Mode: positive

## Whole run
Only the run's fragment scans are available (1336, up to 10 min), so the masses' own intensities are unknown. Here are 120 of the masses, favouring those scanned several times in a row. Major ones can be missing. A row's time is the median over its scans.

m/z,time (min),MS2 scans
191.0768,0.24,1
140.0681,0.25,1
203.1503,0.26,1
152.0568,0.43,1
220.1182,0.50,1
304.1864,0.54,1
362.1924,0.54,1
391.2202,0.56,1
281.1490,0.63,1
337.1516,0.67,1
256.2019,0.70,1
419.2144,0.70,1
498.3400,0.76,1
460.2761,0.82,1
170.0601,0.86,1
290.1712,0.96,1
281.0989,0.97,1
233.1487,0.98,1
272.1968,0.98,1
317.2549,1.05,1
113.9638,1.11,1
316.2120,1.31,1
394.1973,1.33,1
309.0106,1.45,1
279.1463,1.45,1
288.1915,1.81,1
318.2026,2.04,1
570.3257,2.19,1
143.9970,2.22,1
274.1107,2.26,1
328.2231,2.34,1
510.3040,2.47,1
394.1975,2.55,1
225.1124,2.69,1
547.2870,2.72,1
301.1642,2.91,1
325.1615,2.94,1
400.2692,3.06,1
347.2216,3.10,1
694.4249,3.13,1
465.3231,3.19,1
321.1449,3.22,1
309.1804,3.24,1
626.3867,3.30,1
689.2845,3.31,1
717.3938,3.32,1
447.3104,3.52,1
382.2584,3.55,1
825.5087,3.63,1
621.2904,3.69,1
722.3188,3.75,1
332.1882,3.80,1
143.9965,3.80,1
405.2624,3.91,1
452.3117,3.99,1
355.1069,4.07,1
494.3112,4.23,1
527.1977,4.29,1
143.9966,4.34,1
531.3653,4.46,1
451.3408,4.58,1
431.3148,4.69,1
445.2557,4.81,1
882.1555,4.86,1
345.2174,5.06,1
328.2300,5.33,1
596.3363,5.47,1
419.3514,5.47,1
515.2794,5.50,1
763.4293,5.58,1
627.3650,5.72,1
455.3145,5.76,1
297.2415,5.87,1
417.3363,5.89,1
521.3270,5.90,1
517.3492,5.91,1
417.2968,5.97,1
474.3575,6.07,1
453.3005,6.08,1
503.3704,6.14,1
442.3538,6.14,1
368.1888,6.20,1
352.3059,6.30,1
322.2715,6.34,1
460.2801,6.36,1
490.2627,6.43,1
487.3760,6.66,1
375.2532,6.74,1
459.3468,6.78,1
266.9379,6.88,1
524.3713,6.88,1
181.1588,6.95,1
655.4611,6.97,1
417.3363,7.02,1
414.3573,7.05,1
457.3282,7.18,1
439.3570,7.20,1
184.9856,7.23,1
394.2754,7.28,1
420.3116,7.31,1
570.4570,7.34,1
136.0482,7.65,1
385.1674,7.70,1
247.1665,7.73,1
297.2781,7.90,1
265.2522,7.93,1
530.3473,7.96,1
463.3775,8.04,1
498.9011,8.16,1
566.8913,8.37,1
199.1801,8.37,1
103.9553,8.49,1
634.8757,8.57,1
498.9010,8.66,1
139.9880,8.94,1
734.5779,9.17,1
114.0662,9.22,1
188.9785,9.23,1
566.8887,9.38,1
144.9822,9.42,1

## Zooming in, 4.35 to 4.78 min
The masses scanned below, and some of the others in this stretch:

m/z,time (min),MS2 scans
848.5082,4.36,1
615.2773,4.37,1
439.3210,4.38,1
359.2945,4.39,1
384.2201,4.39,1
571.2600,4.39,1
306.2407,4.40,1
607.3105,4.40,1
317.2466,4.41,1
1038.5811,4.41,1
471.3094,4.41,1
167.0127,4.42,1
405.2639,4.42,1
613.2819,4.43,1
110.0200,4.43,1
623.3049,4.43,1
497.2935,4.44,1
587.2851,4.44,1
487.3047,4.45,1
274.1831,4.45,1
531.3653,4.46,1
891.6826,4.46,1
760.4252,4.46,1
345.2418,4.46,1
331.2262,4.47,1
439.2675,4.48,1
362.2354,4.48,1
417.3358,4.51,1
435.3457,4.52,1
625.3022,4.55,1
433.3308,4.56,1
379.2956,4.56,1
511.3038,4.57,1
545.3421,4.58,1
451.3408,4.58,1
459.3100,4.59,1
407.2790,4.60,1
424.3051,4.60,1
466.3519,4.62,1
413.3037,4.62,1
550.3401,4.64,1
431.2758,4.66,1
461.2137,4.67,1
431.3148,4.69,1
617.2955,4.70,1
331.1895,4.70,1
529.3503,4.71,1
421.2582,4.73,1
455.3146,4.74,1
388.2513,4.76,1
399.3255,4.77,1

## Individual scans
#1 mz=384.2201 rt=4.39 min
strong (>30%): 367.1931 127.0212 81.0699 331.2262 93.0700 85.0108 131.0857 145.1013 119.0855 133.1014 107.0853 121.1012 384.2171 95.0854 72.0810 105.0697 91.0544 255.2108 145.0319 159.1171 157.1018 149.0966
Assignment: Best ion formula, uncertain: C20H34NO4S+.
Peak formulas, by exact mass: 81.0699 C6H9+; 85.0108 C4H5S+; 91.0544 C7H7+; 93.0700 C7H9+; 95.0854 C7H11+; 105.0697 C8H9+; 107.0853 C8H11+; 119.0855 C9H11+; 121.1012 C9H13+; 127.0212 C6H7OS+; 131.0857 C10H11+; 133.1014 C10H13+; 145.0319 C6H9O2S+; 145.1013 C11H13+; 149.0966 C10H13O+; 157.1018 C12H13+; 159.1171 C12H15+; 255.2108 C19H27+; 367.1931 C20H31O4S+ (loss of NH3); 384.2171 C20H34NO4S+ (precursor)

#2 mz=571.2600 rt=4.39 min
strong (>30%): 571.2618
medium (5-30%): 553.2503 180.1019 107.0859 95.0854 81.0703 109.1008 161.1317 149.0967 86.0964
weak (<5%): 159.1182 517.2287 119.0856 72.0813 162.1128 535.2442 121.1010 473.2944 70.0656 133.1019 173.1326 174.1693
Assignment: Neutral losses: H2O to 553.2503, 3 H2O to 517.2287. Small ions: 173.1326 C13H17+, 162.1128 C7H16NO3+, 149.0967 C10H13O+, 133.1019 C10H13+, 121.1010 C9H13+, 119.0856 C9H11+, 109.1008 C8H13+, 107.0859 C8H11+, 95.0854 C7H11+, 86.0964 C5H12N+, 81.0703 C6H9+, 72.0813 C4H10N+, 70.0656 C4H8N+. Commonly read as 86.0964 (leucine or isoleucine immonium), 70.0656 (proline immonium), though other structures fit. Formula: undetermined. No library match.

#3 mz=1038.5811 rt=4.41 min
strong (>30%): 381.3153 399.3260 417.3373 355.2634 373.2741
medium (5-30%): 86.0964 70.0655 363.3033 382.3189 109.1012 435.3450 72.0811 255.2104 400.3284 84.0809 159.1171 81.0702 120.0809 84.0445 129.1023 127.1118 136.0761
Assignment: Best ion formula, uncertain: C50H88NO21+. Likely class: Steroids and steroid derivatives.
Peak formulas, by exact mass: 81.0702 C6H9+; 109.1012 C8H13+; 127.1118 C8H15O+; 159.1171 C12H15+; 255.2104 C19H27+; 355.2634 C24H35O2+; 363.3033 C27H39+; 373.2741 C24H37O3+; 381.3153 C27H41O+; 399.3260 C27H43O2+; 417.3373 C27H45O3+; 435.3450 C27H47O4+

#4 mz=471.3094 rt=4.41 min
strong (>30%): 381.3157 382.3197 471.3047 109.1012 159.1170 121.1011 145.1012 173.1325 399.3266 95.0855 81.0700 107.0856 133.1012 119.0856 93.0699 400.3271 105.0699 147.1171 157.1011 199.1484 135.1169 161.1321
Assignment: Small ions: 173.1325 C13H17+, 161.1321 C12H17+, 159.1170 C12H15+, 157.1011 C12H13+, 147.1171 C11H15+, 145.1012 C11H13+, 135.1169 C10H15+, 133.1012 C10H13+, 121.1011 C9H13+, 119.0856 C9H11+, 109.1012 C8H13+, 107.0856 C8H11+, 105.0699 C8H9+, 95.0855 C7H11+, 93.0699 C7H9+, 81.0700 C6H9+. Formula: undetermined. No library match.

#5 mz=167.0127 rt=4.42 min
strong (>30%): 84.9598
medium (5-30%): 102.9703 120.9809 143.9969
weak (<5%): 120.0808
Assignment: Likely inorganic or metal-containing ion.

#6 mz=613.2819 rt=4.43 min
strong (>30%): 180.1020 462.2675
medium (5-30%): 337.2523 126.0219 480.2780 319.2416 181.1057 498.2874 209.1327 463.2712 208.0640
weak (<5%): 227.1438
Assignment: [M+NH4]+ of C26H45NO10S2; a weak lead is 3-Sulfocholyltaurine, CC(CCC(=O)NCCS(=O)(=O)O)C1CCC2C3C(O)CC4CC(OS(=O)(=O)O)CCC4(C)C3CC(O)C12C or something close to it.
Peak formulas, by exact mass: 126.0219 C2H8NO3S+; 180.1020 C10H14NO2+; 208.0640 C7H14NO4S+; 227.1438 C16H19O+
Ranked candidates for C26H45NO10S2 [M+NH4]+: 3-Sulfocholyltaurine, CC(CCC(=O)NCCS(=O)(=O)O)C1CCC2C3C(O)CC4CC(OS(=O)(=O)O)CCC4(C)C3CC(O)C12C 13%; CC(CCC(=O)NCCS(=O)(=O)O)C1CCC2C3C(OS(=O)(=O)O)CC4CC(O)CCC4(C)C3CC(O)C12C 6%; CC(CCC(=O)NCCS(=O)(=O)O)C1CCC2C3C(OS(=O)(=O)O)C(O)C4CC(O)CCC4(C)C3CCC12C 4%; none of these 77%

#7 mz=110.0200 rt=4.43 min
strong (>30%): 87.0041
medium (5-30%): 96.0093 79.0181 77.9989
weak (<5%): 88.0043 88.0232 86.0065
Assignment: Likely inorganic or metal-containing ion. A better scan would help confirm this.

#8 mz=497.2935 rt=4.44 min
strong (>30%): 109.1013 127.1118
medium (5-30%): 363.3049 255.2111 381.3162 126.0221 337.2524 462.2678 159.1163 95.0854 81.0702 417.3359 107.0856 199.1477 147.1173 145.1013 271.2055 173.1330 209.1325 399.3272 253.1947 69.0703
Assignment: Best ion formula, uncertain: C27H45O6S+.
Peak formulas, by exact mass: 69.0703 C5H9+; 81.0702 C6H9+; 95.0854 C7H11+; 107.0856 C8H11+; 109.1013 C8H13+; 127.1118 C8H15O+; 145.1013 C11H13+; 147.1173 C11H15+; 159.1163 C12H15+; 173.1330 C13H17+; 199.1477 C15H19+; 209.1325 C16H17+; 253.1947 C19H25+; 255.2111 C19H27+; 271.2055 C19H27O+; 337.2524 C24H33O+; 399.3272 C27H43O2+ (loss of H2O4S); 417.3359 C27H45O3+ (loss of SO3)

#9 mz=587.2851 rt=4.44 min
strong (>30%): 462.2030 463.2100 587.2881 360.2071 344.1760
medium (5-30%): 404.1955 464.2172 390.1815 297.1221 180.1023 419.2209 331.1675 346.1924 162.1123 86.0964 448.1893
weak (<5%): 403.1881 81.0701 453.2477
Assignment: C33H39N4O6+; most likely C33H38N4O6 as [M+H]+. No structure assigned. Likely class: Tetrapyrroles and derivatives.
Peak formulas, by exact mass: 81.0701 C6H9+; 86.0964 C5H12N+; 162.1123 C7H16NO3+; 180.1023 C10H14NO2+; 297.1221 C17H17N2O3+; 331.1675 C21H21N3O+•; 344.1760 C22H22N3O+; 346.1924 C22H24N3O+; 360.2071 C23H26N3O+; 390.1815 C23H24N3O3+; 403.1881 C21H27N2O6+; 404.1955 C24H26N3O3+; 419.2209 C27H31O4+; 453.2477 C25H33N4O4+; 462.2030 C26H28N3O5+; 464.2172 C26H30N3O5+; 587.2881 C33H39N4O6+ (precursor)
Ranked candidates for C33H38N4O6 [M+H]+: C=CC1=C(C)C(=O)NC1=CC1=NC(=Cc2[nH]c(CC3NC(=O)C(CC)=C3C)c(C)c2CCC(=O)O)C(CCC(=O)O)=C1C (in silico) 12%; none of these 88%

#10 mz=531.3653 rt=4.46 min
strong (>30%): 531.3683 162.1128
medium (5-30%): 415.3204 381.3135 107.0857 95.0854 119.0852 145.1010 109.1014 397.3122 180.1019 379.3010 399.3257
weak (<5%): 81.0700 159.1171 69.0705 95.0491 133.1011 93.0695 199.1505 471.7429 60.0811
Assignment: Small ions: 162.1128 C7H16NO3+, 159.1171 C12H15+, 145.1010 C11H13+, 133.1011 C10H13+, 119.0852 C9H11+, 109.1014 C8H13+, 107.0857 C8H11+, 95.0854 C7H11+, 93.0695 C7H9+, 81.0700 C6H9+, 69.0705 C5H9+, 60.0811 C3H10N+. Formula: undetermined. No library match.

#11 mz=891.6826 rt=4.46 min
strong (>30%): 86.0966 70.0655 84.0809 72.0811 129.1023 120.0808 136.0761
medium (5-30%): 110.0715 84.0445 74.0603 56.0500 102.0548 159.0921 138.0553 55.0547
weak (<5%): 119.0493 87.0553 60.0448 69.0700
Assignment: Small ions: 159.0921 C10H11N2+, 138.0553 C7H8NO2+, 136.0761 C8H10NO+, 120.0808 C8H10N+, 102.0548 C4H8NO2+, 86.0966 C5H12N+, 84.0809 C5H10N+, 84.0445 C4H6NO+, 74.0603 C3H8NO+, 72.0811 C4H10N+, 70.0655 C4H8N+, 56.0500 C3H6N+, 55.0547 C4H7+. Commonly read as 136.0761 (tyrosine immonium), 120.0808 (phenylalanine immonium), 86.0966 (leucine or isoleucine immonium), though other structures fit. Formula: undetermined. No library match.

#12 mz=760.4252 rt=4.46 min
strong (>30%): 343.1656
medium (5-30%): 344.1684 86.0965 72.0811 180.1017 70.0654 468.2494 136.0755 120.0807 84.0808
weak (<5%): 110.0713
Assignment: Small ions: 120.0807 C8H10N+, 86.0965 C5H12N+, 84.0808 C5H10N+, 72.0811 C4H10N+, 70.0654 C4H8N+. Formula: undetermined. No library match.

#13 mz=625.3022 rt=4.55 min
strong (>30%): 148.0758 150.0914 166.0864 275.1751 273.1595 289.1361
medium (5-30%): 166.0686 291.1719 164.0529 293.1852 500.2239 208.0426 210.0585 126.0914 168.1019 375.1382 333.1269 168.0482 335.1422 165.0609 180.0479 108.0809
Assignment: C33H45N4O6S+; most likely C33H44N4O6S as [M+H]+. No structure assigned. Likely class: Tetrapyrroles and derivatives.
Peak formulas, by exact mass: 108.0809 C7H10N+; 126.0914 C7H12NO+; 148.0758 C9H10NO+; 150.0914 C9H12NO+; 164.0529 C9H10NS+; 166.0686 C9H12NS+; 166.0864 C9H12NO2+; 168.0482 C8H10NOS+; 168.1019 C9H14NO2+; 180.0479 C9H10NOS+; 208.0426 C10H10NO2S+; 210.0585 C10H12NO2S+; 273.1595 C16H21N2O2+; 275.1751 C16H23N2O2+; 289.1361 C16H21N2OS+; 291.1719 C16H23N2O3+; 293.1852 C16H25N2O3+; 375.1382 C19H23N2O4S+

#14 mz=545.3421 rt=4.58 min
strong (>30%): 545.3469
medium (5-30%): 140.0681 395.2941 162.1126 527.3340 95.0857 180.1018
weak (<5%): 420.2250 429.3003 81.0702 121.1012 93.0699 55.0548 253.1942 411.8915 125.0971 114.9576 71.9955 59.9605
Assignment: Best ion formula, uncertain: C30H50NaO7+. A better scan would help confirm this.

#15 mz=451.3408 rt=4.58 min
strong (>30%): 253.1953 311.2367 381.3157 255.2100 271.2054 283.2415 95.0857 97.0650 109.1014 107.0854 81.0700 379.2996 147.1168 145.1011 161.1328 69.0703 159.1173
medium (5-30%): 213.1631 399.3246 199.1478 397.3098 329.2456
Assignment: C27H47O5+; most likely C27H46O5 as [M+H]+. No structure assigned. Likely class: Steroids and steroid derivatives.
Peak formulas, by exact mass: 69.0703 C5H9+; 81.0700 C6H9+; 95.0857 C7H11+; 97.0650 C6H9O+; 107.0854 C8H11+; 109.1014 C8H13+; 145.1011 C11H13+; 147.1168 C11H15+; 159.1173 C12H15+; 161.1328 C12H17+; 199.1478 C15H19+; 213.1631 C16H21+; 379.2996 C27H39O+; 397.3098 C27H41O2+ (loss of 3 H2O)

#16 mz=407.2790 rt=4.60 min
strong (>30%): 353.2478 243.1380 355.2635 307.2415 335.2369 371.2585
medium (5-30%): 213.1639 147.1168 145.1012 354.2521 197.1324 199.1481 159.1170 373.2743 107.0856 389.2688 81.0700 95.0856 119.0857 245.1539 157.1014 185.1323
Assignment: [M+H]+ of 3-alpha-7-beta-12-keto (C24H38O5); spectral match. CC(CCC(=O)O)C1CCC2C3C(O)CC4CC(O)CCC4(C)C3CC(=O)C12C No standard was run, so an isomer is possible.
Peak formulas, by exact mass: 81.0700 C6H9+; 95.0856 C7H11+; 107.0856 C8H11+; 119.0857 C9H11+; 145.1012 C11H13+; 147.1168 C11H15+; 157.1014 C12H13+; 159.1170 C12H15+; 185.1323 C14H17+; 197.1324 C15H17+; 199.1481 C15H19+; 213.1639 C16H21+; 245.1539 C16H21O2+; 307.2415 C23H31+; 335.2369 C24H31O+; 353.2478 C24H33O2+ (loss of 3 H2O); 371.2585 C24H35O3+ (loss of 2 H2O); 389.2688 C24H37O4+ (loss of H2O)

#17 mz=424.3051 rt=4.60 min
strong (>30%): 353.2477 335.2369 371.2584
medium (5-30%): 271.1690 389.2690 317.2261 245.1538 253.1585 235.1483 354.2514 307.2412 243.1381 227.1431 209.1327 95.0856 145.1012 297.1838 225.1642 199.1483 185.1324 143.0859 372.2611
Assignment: Comes out with scan 16, and together they fit one molecule, C24H38O5, as [M+H]+ there and [M+NH4]+ here. From this scan alone: [M+NH4]+ of C24H38O5; best candidate, uncertain: 7-Ketodeoxycholic acid, CC(CCC(=O)O)C1CCC2C3C(=O)CC4CC(O)CCC4(C)C3CC(O)C12C. Likely class: Steroids and steroid derivatives.
Peak formulas, by exact mass: 95.0856 C7H11+; 143.0859 C11H11+; 145.1012 C11H13+; 185.1324 C14H17+; 199.1483 C15H19+; 209.1327 C16H17+; 225.1642 C17H21+; 227.1431 C16H19O+; 307.2412 C23H31+; 335.2369 C24H31O+; 353.2477 C24H33O2+; 371.2584 C24H35O3+ (loss of 2 H2O + NH3); 389.2690 C24H37O4+ (loss of H2O + NH3)
Ranked candidates for C24H38O5 [M+NH4]+: 7-Ketodeoxycholic acid, CC(CCC(=O)O)C1CCC2C3C(=O)CC4CC(O)CCC4(C)C3CC(O)C12C 66%; none of these 34%

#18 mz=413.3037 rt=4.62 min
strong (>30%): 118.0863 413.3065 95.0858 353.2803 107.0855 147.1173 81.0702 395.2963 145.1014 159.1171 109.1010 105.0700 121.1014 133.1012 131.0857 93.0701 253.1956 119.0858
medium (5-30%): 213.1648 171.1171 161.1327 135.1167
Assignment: The ion is C27H41O3+. Likely class: Steroids and steroid derivatives.
Peak formulas, by exact mass: 81.0702 C6H9+; 93.0701 C7H9+; 95.0858 C7H11+; 105.0700 C8H9+; 107.0855 C8H11+; 109.1010 C8H13+; 119.0858 C9H11+; 121.1014 C9H13+; 131.0857 C10H11+; 133.1012 C10H13+; 135.1167 C10H15+; 145.1014 C11H13+; 147.1173 C11H15+; 159.1171 C12H15+; 161.1327 C12H17+; 171.1171 C13H15+; 213.1648 C16H21+; 253.1956 C19H25+; 395.2963 C27H39O2+ (loss of H2O); 413.3065 C27H41O3+ (precursor)

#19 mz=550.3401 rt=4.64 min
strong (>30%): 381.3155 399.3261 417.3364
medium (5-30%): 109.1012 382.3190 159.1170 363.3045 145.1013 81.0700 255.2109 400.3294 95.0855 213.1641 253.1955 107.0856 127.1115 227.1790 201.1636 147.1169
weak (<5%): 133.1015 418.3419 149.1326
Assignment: C27H52NO8S+; most likely C27H48O8S as [M+NH4]+. No structure assigned.

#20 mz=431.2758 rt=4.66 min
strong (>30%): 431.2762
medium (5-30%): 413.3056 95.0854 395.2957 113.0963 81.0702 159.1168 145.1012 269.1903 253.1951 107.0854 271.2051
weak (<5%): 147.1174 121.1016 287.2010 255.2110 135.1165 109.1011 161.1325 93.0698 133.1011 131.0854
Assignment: C24H40NaO5+; most likely C24H40O5 as [M+Na]+. No structure assigned. Likely class: Steroids and steroid derivatives.
Peak formulas, by exact mass: 81.0702 C6H9+; 93.0698 C7H9+; 95.0854 C7H11+; 107.0854 C8H11+; 109.1011 C8H13+; 113.0963 C7H13O+; 121.1016 C9H13+; 131.0854 C10H11+; 133.1011 C10H13+; 135.1165 C10H15+; 145.1012 C11H13+; 147.1174 C11H15+; 159.1168 C12H15+; 161.1325 C12H17+; 255.2110 C19H27+; 271.2051 C19H27O+; 287.2010 C19H27O2+; 431.2762 C24H40NaO5+ (precursor)
Ranked candidates for C24H40O5 [M+Na]+: cholic acid, CC(CCC(=O)O)C1CCC2C3C(O)CC4CC(O)CCC4(C)C3CC(O)C12C 22%; CC(C(=O)OCCO)C1CCC2C3C(O)CC4CC(O)CCC4(C)C3CCC12C 5%; 3alpha,11beta,12beta-Trihydroxy-5beta-cholan-24-oic Acid, CC(CCC(=O)O)C1CCC2C3CCC4CC(O)CCC4(C)C3C(O)C(O)C12C 4%; 6a,12a-Dihydroxylithocholic acid, CC(CCC(=O)O)C1CCC2C3CC(O)C4CC(O)CCC4(C)C3CC(O)C12C 4%; 1,3,12-Trihydroxycholan-24-oic acid, CC(CCC(=O)O)C1CCC2C3CCC4CC(O)CC(O)C4(C)C3CC(O)C12C 3%; none of these 62%

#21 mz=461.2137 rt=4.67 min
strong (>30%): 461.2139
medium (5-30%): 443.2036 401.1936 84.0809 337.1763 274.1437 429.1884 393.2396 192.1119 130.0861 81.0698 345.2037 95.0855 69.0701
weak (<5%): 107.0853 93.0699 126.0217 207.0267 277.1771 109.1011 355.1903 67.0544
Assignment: Ion C21H29N6O6+; neutral C21H28N6O6, RDBE 11; structure open.
Peak formulas, by exact mass: 67.0544 C5H7+; 69.0701 C5H9+; 81.0698 C6H9+; 84.0809 C5H10N+; 93.0699 C7H9+; 95.0855 C7H11+; 107.0853 C8H11+; 109.1011 C8H13+; 130.0861 C6H12NO2+; 192.1119 C8H12N6+•; 274.1437 C16H20NO3+; 401.1936 C19H25N6O4+ (loss of C2H4O2); 429.1884 C20H25N6O5+ (loss of CH4O); 443.2036 C21H27N6O5+ (loss of H2O); 461.2139 C21H29N6O6+ (precursor)

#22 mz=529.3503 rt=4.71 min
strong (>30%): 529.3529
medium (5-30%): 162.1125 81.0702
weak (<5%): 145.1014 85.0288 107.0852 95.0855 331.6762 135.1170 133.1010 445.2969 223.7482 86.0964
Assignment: Small ions: 145.1014 C11H13+, 135.1170 C10H15+, 133.1010 C10H13+, 107.0852 C8H11+, 95.0855 C7H11+, 86.0964 C5H12N+, 85.0288 C4H5O2+, 81.0702 C6H9+. Commonly read as 86.0964 (leucine or isoleucine immonium), though other structures fit. Formula candidates: C27H49N2O8+ 0.08. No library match.

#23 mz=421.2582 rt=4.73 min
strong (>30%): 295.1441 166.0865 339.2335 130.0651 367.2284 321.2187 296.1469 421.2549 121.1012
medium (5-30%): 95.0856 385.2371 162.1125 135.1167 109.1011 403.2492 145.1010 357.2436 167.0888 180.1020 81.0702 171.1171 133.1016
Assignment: Best ion formula, uncertain: C24H37O6+.
Peak formulas, by exact mass: 81.0702 C6H9+; 95.0856 C7H11+; 109.1011 C8H13+; 121.1012 C9H13+; 133.1016 C10H13+; 135.1167 C10H15+; 145.1010 C11H13+; 171.1171 C13H15+; 339.2335 C23H31O2+; 357.2436 C23H33O3+ (loss of CH2O2 + H2O); 367.2284 C24H31O3+ (loss of 3 H2O); 385.2371 C24H33O4+ (loss of 2 H2O); 403.2492 C24H35O5+ (loss of H2O); 421.2549 C24H37O6+ (precursor)

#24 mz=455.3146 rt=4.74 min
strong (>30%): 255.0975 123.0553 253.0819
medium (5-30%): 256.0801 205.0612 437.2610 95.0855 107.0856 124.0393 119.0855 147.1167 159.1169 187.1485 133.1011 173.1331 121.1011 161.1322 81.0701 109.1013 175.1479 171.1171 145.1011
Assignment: Best ion formula, uncertain: C29H43O4+. Some main peaks are unassigned, so the spectrum may be mixed.

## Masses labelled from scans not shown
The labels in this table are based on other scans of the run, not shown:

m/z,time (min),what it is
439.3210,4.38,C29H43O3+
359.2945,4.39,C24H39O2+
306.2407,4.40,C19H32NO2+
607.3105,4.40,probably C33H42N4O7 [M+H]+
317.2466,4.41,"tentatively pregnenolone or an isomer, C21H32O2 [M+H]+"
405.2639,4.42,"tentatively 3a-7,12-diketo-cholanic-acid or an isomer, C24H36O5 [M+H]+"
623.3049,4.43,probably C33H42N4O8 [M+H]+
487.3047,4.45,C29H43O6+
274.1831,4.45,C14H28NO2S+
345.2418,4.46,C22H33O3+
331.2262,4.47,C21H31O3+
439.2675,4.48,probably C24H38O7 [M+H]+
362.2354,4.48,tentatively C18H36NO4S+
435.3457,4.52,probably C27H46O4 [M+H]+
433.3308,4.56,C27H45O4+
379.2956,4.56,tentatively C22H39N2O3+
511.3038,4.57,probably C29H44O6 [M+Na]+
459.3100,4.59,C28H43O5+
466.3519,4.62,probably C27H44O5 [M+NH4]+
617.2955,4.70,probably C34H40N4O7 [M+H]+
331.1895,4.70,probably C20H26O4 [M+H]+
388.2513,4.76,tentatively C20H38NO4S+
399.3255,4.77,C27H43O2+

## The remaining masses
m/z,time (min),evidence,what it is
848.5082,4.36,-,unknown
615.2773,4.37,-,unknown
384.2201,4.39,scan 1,tentatively C20H34NO4S+
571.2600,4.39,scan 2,unknown
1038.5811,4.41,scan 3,tentatively C50H88NO21+
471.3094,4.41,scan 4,unknown
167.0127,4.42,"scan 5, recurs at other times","probably an inorganic or metal-containing ion (perhaps background, or a peak's tail)"
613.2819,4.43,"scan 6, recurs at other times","tentatively 3-Sulfocholyltaurine or an isomer, C26H45NO10S2 [M+NH4]+ (perhaps background, or a peak's tail)"
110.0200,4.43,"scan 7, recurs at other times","probably an inorganic or metal-containing ion (perhaps background, or a peak's tail)"
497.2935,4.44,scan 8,tentatively C27H45O6S+
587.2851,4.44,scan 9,probably C33H38N4O6 [M+H]+
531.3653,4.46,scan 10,unknown
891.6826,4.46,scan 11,unknown
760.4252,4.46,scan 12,unknown
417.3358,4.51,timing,probably [M+H-H2O]+ of the molecule that gives 435.3457 (C27H46O4)
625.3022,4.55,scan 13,probably C33H44N4O6S [M+H]+
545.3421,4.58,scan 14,tentatively C30H50NaO7+
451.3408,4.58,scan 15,probably C27H46O5 [M+H]+
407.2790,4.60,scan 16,"putatively 3-alpha-7-beta-12-keto, C24H38O5 [M+H]+"
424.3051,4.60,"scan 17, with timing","tentatively 7-Ketodeoxycholic acid, C24H38O5 [M+NH4]+, though it may just be [M+NH4]+ of the molecule that gives 407.2790 (putatively 3-alpha-7-beta-12-keto)"
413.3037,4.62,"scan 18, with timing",probably [M+H-2H2O]+ of the molecule that gives 466.3519 (C27H44O5)
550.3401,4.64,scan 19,probably C27H48O8S [M+NH4]+
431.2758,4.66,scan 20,probably C24H40O5 [M+Na]+
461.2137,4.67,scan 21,C21H29N6O6+
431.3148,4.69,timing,probably [M+H-H2O]+ of the molecule that gives 466.3519 (C27H44O5)
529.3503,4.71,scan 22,unknown
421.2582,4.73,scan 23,tentatively C24H37O6+
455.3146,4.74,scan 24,tentatively C29H43O4+ (the spectrum may be mixed)

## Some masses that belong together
- At 4.52 min, 2 masses probably come from one molecule, C27H46O4: 435.3457 [M+H]+ and 417.3358 [M+H-H2O]+.
- At 4.62 min, 3 masses probably come from one molecule, C27H44O5: 466.3519 [M+NH4]+, 431.3148 [M+H-H2O]+ and 413.3037 [M+H-2H2O]+.